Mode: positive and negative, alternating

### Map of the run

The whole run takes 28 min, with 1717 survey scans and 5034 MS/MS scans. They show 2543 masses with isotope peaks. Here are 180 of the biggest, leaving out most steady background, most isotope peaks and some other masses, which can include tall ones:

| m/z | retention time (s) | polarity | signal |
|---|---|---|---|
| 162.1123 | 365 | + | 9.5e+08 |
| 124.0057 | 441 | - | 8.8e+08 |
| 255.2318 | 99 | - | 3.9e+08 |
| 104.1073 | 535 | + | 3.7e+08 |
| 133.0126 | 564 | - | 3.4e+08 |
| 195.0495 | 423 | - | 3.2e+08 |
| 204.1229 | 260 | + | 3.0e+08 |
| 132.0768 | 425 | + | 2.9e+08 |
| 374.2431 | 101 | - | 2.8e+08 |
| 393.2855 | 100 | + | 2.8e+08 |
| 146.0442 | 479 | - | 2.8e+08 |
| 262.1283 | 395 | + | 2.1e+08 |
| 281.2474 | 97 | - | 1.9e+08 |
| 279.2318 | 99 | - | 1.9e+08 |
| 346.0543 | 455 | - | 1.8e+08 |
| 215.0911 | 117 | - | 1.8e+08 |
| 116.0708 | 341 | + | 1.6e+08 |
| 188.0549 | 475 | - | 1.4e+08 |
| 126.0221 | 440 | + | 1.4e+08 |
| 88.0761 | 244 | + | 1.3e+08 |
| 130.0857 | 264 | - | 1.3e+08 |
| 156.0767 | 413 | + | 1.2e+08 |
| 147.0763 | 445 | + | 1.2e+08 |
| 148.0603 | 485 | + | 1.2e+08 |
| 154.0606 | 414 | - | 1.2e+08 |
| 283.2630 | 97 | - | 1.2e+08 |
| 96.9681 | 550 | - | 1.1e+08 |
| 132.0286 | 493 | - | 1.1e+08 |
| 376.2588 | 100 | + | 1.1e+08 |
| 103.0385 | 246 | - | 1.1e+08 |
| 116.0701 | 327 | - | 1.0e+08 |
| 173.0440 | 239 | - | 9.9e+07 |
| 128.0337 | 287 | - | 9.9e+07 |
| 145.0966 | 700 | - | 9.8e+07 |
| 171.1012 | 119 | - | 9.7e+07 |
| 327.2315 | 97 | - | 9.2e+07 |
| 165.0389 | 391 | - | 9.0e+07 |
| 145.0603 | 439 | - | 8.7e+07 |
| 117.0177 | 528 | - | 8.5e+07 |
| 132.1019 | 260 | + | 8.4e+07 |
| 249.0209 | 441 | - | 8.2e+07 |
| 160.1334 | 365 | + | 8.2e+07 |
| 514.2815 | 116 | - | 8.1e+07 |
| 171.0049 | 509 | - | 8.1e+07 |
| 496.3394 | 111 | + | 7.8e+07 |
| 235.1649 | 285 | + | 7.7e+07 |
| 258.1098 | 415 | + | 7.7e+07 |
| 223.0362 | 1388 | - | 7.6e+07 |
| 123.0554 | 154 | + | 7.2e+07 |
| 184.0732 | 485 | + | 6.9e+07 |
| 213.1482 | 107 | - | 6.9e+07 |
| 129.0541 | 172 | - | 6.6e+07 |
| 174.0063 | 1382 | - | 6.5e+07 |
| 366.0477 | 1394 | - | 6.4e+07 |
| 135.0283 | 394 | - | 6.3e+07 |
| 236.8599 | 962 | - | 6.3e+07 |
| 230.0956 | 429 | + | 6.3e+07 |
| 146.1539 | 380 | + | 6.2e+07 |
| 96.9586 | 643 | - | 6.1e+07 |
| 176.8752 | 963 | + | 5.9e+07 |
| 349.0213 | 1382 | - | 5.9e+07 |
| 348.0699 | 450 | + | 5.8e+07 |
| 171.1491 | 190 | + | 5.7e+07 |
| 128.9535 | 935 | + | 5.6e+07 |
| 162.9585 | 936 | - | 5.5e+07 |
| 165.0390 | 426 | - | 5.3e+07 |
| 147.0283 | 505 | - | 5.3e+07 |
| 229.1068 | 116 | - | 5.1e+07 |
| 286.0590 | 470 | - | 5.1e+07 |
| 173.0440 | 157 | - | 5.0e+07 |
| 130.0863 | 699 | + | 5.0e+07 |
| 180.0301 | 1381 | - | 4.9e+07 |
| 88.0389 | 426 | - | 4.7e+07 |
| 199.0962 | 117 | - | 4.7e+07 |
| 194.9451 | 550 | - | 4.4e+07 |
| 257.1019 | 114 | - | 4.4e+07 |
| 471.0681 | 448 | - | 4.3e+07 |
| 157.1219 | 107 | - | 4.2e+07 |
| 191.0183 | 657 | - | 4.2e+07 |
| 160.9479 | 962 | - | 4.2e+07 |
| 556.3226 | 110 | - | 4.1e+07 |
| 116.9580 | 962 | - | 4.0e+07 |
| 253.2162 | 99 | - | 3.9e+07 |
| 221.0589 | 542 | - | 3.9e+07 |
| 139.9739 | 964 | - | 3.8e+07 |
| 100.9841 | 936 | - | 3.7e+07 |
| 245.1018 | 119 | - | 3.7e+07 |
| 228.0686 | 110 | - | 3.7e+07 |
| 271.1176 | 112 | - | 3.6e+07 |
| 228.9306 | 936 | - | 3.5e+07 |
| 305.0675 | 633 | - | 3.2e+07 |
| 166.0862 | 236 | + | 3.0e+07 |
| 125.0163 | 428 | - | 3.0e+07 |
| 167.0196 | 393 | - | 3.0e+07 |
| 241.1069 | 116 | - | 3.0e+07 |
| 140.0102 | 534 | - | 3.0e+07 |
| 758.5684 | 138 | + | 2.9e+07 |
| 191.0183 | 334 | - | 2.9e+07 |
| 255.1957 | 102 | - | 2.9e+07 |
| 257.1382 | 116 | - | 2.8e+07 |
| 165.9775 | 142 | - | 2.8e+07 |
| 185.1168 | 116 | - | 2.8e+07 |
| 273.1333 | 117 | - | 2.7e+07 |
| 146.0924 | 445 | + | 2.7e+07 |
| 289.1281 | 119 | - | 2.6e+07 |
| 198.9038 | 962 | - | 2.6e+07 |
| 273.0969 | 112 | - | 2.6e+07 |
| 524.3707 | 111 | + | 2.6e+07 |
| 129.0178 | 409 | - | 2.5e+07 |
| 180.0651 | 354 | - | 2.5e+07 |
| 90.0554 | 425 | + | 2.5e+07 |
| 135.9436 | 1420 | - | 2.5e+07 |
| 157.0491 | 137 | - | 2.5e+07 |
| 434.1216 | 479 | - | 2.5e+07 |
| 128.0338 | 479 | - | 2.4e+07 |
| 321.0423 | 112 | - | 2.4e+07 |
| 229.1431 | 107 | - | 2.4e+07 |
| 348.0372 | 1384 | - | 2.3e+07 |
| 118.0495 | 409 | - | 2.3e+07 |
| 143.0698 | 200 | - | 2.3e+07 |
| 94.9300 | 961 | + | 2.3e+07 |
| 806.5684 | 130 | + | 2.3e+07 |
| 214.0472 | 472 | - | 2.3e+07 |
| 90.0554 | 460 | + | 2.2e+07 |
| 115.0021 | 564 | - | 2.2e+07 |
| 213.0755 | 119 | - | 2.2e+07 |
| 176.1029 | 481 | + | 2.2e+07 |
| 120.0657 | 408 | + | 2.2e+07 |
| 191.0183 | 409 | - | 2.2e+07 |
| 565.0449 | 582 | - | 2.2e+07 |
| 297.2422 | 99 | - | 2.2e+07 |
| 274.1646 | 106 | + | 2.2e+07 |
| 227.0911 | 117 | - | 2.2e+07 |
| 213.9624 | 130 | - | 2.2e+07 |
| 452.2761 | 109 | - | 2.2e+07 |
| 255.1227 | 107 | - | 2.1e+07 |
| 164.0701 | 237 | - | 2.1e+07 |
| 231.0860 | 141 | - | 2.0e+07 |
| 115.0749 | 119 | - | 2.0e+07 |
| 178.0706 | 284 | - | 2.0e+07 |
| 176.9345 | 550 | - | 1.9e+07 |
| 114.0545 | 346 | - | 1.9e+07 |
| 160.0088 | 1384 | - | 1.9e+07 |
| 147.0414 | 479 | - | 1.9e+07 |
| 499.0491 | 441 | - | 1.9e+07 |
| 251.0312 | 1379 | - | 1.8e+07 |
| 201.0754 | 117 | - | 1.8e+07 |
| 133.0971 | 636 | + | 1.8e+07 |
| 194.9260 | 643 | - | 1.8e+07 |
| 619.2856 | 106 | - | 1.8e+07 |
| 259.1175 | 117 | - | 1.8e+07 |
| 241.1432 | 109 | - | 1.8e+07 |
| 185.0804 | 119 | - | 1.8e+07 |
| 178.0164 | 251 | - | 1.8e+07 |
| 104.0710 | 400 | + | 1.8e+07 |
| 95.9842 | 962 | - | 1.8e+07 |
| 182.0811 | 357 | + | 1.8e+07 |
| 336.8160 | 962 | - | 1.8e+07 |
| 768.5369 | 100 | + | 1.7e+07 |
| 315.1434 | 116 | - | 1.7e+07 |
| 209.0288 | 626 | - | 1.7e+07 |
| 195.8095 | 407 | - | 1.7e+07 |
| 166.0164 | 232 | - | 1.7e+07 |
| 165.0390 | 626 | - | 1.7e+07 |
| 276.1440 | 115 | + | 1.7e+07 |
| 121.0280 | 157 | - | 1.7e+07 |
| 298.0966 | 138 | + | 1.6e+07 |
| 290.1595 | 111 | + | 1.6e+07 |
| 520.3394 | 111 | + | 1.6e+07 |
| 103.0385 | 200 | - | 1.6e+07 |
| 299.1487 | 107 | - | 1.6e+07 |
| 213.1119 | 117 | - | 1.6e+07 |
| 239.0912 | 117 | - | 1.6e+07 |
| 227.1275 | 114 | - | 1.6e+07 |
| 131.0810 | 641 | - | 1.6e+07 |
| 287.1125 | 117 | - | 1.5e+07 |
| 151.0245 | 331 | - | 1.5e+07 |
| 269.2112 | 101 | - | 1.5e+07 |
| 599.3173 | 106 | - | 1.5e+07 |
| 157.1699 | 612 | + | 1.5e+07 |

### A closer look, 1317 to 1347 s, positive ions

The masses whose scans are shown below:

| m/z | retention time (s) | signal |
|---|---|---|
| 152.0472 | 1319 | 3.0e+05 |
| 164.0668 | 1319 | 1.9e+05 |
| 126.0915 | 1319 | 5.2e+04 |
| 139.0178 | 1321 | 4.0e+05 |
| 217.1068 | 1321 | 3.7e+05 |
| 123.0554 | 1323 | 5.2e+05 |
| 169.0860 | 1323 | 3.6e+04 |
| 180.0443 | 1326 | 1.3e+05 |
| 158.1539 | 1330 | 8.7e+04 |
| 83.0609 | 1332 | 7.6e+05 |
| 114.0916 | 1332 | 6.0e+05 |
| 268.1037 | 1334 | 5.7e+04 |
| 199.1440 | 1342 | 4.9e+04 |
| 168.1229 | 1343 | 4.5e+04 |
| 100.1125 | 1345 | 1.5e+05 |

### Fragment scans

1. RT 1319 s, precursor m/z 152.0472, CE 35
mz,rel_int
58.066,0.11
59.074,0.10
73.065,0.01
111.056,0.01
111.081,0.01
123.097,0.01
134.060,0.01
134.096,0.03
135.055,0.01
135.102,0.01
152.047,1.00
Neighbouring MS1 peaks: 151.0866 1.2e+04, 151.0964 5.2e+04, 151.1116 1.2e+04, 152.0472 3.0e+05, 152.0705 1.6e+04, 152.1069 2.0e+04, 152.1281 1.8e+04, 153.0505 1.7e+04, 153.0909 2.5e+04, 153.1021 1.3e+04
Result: Tentatively Caprolactam, OC1=NCCCCC1 (C6H11NO, [M+K]+). This ion alone may not settle the call.
Fragment ions:
152.047 C6H11KNO+ (precursor)
73.065 C4H9O+ loss of C2H2KN
58.066 C3H8N+ loss of C3H3KO

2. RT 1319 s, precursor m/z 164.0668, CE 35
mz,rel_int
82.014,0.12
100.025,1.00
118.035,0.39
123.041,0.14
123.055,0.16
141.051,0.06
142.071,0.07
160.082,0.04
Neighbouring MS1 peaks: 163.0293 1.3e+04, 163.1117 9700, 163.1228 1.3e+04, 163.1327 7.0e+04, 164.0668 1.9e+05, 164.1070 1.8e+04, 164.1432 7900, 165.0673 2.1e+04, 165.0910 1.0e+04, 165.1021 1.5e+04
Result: Probably not a sample metabolite as such: magnesium adduct ion, MgC6H10N3O+.

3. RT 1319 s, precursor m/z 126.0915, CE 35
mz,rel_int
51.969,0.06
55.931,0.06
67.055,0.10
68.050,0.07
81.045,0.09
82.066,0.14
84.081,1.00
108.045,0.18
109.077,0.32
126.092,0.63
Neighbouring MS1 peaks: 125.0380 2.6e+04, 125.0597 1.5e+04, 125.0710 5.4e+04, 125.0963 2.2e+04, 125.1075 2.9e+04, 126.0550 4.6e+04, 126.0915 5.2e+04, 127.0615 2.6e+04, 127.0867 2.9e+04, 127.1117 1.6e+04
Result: Best ion formula, uncertain: C7H12NO+. The spectrum may be mixed.
Fragment ions:
126.092 C7H12NO+ (precursor)
84.081 C5H10N+ loss of C2H2O
82.066 C5H8N+ loss of C2H4O
68.050 C4H6N+ loss of C3H6O
67.055 C5H7+ loss of C2H5NO

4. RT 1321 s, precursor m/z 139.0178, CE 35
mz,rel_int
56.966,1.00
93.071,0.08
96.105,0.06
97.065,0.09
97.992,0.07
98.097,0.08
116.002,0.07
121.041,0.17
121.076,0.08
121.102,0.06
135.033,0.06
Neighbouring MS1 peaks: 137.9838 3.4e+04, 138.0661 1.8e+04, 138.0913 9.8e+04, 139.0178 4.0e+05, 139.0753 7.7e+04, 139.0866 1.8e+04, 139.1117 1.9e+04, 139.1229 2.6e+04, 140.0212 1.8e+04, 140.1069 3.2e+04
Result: Probably not a sample metabolite as such: calcium adduct ion, CaC4H7N2O+.

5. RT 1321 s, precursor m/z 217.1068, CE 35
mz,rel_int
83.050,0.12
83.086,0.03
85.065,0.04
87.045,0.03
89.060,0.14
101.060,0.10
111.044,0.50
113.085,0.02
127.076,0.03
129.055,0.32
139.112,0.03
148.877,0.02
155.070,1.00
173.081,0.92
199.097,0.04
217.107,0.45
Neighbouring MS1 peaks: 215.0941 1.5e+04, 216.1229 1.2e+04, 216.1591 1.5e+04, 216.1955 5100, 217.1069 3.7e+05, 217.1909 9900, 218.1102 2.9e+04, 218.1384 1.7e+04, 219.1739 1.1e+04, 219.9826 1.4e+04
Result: Tentatively Lactone G (AA-DEG), O=C1CCCCC(=O)OCCOCCO1 (C10H16O5, [M+H]+).
Possible structures for C10H16O5 [M+H]+ (probability):
Lactone G (AA-DEG), O=C1CCCCC(=O)OCCOCCO1, p=0.62
other, p=0.38
Fragment ions:
217.107 C10H17O5+ (precursor)
173.081 C8H13O4+ loss of C2H4O
155.070 C8H11O3+ loss of C2H6O2
129.055 C6H9O3+ loss of C4H8O2
111.044 C6H7O2+ loss of C4H10O3
101.060 C5H9O2+ loss of C5H8O3
89.060 C4H9O2+ loss of C6H8O3
83.050 C5H7O+ loss of C5H10O4

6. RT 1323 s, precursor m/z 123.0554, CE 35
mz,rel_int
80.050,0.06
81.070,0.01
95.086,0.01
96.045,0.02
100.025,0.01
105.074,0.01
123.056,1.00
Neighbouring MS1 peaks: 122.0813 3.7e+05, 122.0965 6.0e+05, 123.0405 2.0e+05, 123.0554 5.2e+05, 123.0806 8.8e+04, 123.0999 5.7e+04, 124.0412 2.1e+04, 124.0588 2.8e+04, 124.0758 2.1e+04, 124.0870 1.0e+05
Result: Tentatively Nicotinamide, NC(=O)c1cccnc1 or a related isomer (C6H6N2O, [M+H]+).
Possible structures for C6H6N2O [M+H]+ (probability):
Nicotinamide, NC(=O)c1cccnc1, p=0.44
Isonicotinamide, NC(=O)c1ccncc1, p=0.05
other, p=0.51
Fragment ions:
123.056 C6H7N2O+ (precursor)
96.045 C5H6NO+ loss of HCN
80.050 C5H6N+ loss of HNCO

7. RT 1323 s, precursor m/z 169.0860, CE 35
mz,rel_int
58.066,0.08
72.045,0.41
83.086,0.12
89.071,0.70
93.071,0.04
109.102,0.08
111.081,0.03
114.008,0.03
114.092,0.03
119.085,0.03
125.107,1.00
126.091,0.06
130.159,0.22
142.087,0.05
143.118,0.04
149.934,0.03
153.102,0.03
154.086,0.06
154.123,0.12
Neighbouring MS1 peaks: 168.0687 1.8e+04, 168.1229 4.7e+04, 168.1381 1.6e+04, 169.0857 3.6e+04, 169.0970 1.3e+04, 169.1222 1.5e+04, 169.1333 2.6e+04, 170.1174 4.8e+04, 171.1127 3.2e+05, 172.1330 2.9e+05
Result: Small ions: 89.071 C3H9N2O+, 83.086 C6H11+, 58.066 C3H8N+. The spectrum may be mixed.

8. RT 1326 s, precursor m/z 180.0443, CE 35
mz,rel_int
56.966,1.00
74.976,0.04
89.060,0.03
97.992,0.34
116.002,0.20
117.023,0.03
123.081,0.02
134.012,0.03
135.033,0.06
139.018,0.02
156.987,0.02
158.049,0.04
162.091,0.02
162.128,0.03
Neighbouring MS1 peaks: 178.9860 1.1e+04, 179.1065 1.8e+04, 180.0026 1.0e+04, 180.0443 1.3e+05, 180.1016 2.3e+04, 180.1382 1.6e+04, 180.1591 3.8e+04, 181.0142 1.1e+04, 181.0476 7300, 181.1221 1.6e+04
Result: Probably not a sample metabolite as such: calcium adduct ion, CaC6H10N3O+.

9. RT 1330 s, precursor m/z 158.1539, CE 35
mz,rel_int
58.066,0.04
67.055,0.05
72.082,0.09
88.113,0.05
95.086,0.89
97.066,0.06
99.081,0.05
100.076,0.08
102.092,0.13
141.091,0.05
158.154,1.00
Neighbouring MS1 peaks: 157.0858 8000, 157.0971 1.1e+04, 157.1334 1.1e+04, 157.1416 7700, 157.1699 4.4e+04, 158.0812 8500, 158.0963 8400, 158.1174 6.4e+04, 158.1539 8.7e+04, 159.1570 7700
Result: Likely formula C9H19NO ([M+H]+, ion C9H20NO+).
Fragment ions:
158.154 C9H20NO+ (precursor)
102.092 C5H12NO+ loss of C4H8
100.076 C5H10NO+ loss of C4H10
99.081 C6H11O+ loss of C3H9N
95.086 C7H11+
88.113 C5H14N+ loss of C4H6O
72.082 C4H10N+ loss of C5H10O
67.055 C5H7+
58.066 C3H8N+ loss of C6H12O

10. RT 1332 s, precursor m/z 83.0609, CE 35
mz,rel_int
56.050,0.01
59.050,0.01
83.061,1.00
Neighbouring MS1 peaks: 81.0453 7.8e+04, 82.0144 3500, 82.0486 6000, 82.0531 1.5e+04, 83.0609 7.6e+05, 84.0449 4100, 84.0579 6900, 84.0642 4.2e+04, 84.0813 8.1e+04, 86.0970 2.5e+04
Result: Tentatively Fomepizole, Cc1cn[nH]c1 (C4H6N2, [M+H]+). Class: Azoles.
Possible structures for C4H6N2 [M+H]+ (probability):
Fomepizole, Cc1cn[nH]c1, p=0.55
4-methylimidazole, Cc1cnc[nH]1, p=0.07
1-Methylimidazole, Cn1ccnc1, p=0.04
other, p=0.34
Fragment ions:
83.061 C4H7N2+ (precursor)
56.050 C3H6N+ loss of HCN

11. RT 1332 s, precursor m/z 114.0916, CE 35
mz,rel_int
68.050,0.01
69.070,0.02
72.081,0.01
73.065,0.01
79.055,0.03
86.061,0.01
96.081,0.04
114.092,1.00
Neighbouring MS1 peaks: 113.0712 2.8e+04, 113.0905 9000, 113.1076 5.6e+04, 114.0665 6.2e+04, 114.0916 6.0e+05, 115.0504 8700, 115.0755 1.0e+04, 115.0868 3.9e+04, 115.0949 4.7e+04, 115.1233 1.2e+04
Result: Tentatively Caprolactam, OC1=NCCCCC1 (C6H11NO, [M+H]+).
Possible structures for C6H11NO [M+H]+ (probability):
Caprolactam, OC1=NCCCCC1, p=0.70
other, p=0.30
Fragment ions:
114.092 C6H12NO+ (precursor)
96.081 C6H10N+ loss of H2O
86.061 C4H8NO+ loss of C2H4
79.055 C6H7+ loss of H2O + NH3
73.065 C4H9O+ loss of C2H3N
72.081 C4H10N+ loss of C2H2O
69.070 C5H9+ loss of CH3NO
68.050 C4H6N+ loss of C2H6O

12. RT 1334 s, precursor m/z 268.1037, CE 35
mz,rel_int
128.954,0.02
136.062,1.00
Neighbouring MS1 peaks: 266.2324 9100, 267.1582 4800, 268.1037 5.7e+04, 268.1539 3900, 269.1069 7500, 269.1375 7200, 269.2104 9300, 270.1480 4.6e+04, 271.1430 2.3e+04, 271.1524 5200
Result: The ion is C10H14N5O4+.
Possible structures for C10H13N5O4 [M+H]+ (probability):
Adenosine, Nc1ncnc2c1ncn2C1OC(CO)C(O)C1O, p=0.27
other, p=0.73
Fragment ions:
136.062 C5H6N5+ loss of C5H8O4

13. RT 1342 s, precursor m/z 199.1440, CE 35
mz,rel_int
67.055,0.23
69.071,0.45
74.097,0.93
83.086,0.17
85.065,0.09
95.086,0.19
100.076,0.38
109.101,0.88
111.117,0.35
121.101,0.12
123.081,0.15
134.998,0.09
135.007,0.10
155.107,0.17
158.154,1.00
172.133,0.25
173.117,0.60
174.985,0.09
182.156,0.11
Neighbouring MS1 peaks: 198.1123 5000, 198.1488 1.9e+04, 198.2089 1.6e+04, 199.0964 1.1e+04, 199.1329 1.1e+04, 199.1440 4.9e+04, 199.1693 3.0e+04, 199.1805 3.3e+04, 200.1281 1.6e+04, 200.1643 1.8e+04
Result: The ion is C10H19N2O2+. The spectrum may be mixed.
Fragment ions:
172.133 C9H18NO2+ loss of HCN
155.107 C9H15O2+ loss of CH4N2
123.081 C8H11O+ loss of C2H8N2O
121.101 C9H13+ loss of CH6N2O2
111.117 C8H15+ loss of C2H4N2O2
109.101 C8H13+ loss of C2H6N2O2
100.076 C5H10NO+ loss of C5H9NO
95.086 C7H11+ loss of C3H8N2O2
85.065 C5H9O+ loss of C5H10N2O
83.086 C6H11+ loss of C4H8N2O2
74.097 C4H12N+ loss of C6H7NO2
69.071 C5H9+ loss of C5H10N2O2
67.055 C5H7+ loss of C5H12N2O2

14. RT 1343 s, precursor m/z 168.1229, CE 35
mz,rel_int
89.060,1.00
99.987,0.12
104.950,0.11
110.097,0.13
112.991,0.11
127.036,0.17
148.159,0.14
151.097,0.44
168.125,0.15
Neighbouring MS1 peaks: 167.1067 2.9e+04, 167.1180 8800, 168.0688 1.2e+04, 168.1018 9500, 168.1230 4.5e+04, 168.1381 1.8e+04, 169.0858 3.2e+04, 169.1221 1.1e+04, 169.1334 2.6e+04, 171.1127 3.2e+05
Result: Best ion formula, uncertain: C6H18NO4+.
Possible structures for C6H14O4 [M+NH4]+ (probability):
Triethylene glycol, OCCOCCOCCO, p=0.46
other, p=0.54
Fragment ions:
168.125 C6H18NO4+ (precursor)
151.097 C6H15O4+ loss of NH3
89.060 C4H9O2+

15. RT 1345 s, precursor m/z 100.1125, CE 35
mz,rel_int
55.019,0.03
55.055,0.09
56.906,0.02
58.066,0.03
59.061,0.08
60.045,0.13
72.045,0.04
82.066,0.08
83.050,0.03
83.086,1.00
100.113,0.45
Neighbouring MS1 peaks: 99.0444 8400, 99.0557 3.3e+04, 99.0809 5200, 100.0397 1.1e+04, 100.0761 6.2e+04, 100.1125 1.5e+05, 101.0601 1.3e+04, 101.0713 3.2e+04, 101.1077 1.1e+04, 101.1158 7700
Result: The ion is C6H14N+. A better scan would help confirm this.
Fragment ions:
100.113 C6H14N+ (precursor)
83.086 C6H11+ loss of NH3
55.055 C4H7+ loss of C2H7N

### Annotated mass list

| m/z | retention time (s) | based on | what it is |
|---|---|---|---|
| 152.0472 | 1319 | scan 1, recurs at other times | tentatively Caprolactam, C6H11NO [M+K]+, usually a lab contaminant (perhaps background, or a peak's tail) |
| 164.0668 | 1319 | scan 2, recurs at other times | probably a magnesium adduct ion (perhaps background, or a peak's tail) |
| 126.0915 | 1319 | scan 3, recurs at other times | tentatively C7H12NO+ (the spectrum may be mixed) (perhaps background, or a peak's tail) |
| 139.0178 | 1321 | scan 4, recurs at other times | probably a calcium adduct ion (perhaps background, or a peak's tail) |
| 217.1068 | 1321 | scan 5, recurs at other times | tentatively Lactone G (AA-DEG), C10H16O5 [M+H]+, usually a lab contaminant (perhaps background, or a peak's tail) |
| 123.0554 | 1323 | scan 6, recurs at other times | tentatively Nicotinamide or an isomer, C6H6N2O [M+H]+ (perhaps background, or a peak's tail) |
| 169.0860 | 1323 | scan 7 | unlabelled |
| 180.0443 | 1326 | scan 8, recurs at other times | probably a calcium adduct ion (perhaps background, or a peak's tail) |
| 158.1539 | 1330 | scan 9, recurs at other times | probably C9H19NO [M+H]+ (perhaps background, or a peak's tail) |
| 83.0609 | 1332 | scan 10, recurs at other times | tentatively Fomepizole, C4H6N2 [M+H]+ (perhaps background, or a peak's tail) |
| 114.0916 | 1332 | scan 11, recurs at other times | tentatively Caprolactam, C6H11NO [M+H]+, usually a lab contaminant (perhaps background, or a peak's tail) |
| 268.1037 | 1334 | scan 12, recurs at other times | C10H14N5O4+ (perhaps background, or a peak's tail) |
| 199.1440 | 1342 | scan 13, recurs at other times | C10H19N2O2+ (the spectrum may be mixed) (perhaps background, or a peak's tail) |
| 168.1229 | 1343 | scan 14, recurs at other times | tentatively C6H18NO4+ (perhaps background, or a peak's tail) |
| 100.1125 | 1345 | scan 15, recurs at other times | probably C6H14N+ (perhaps background, or a peak's tail) |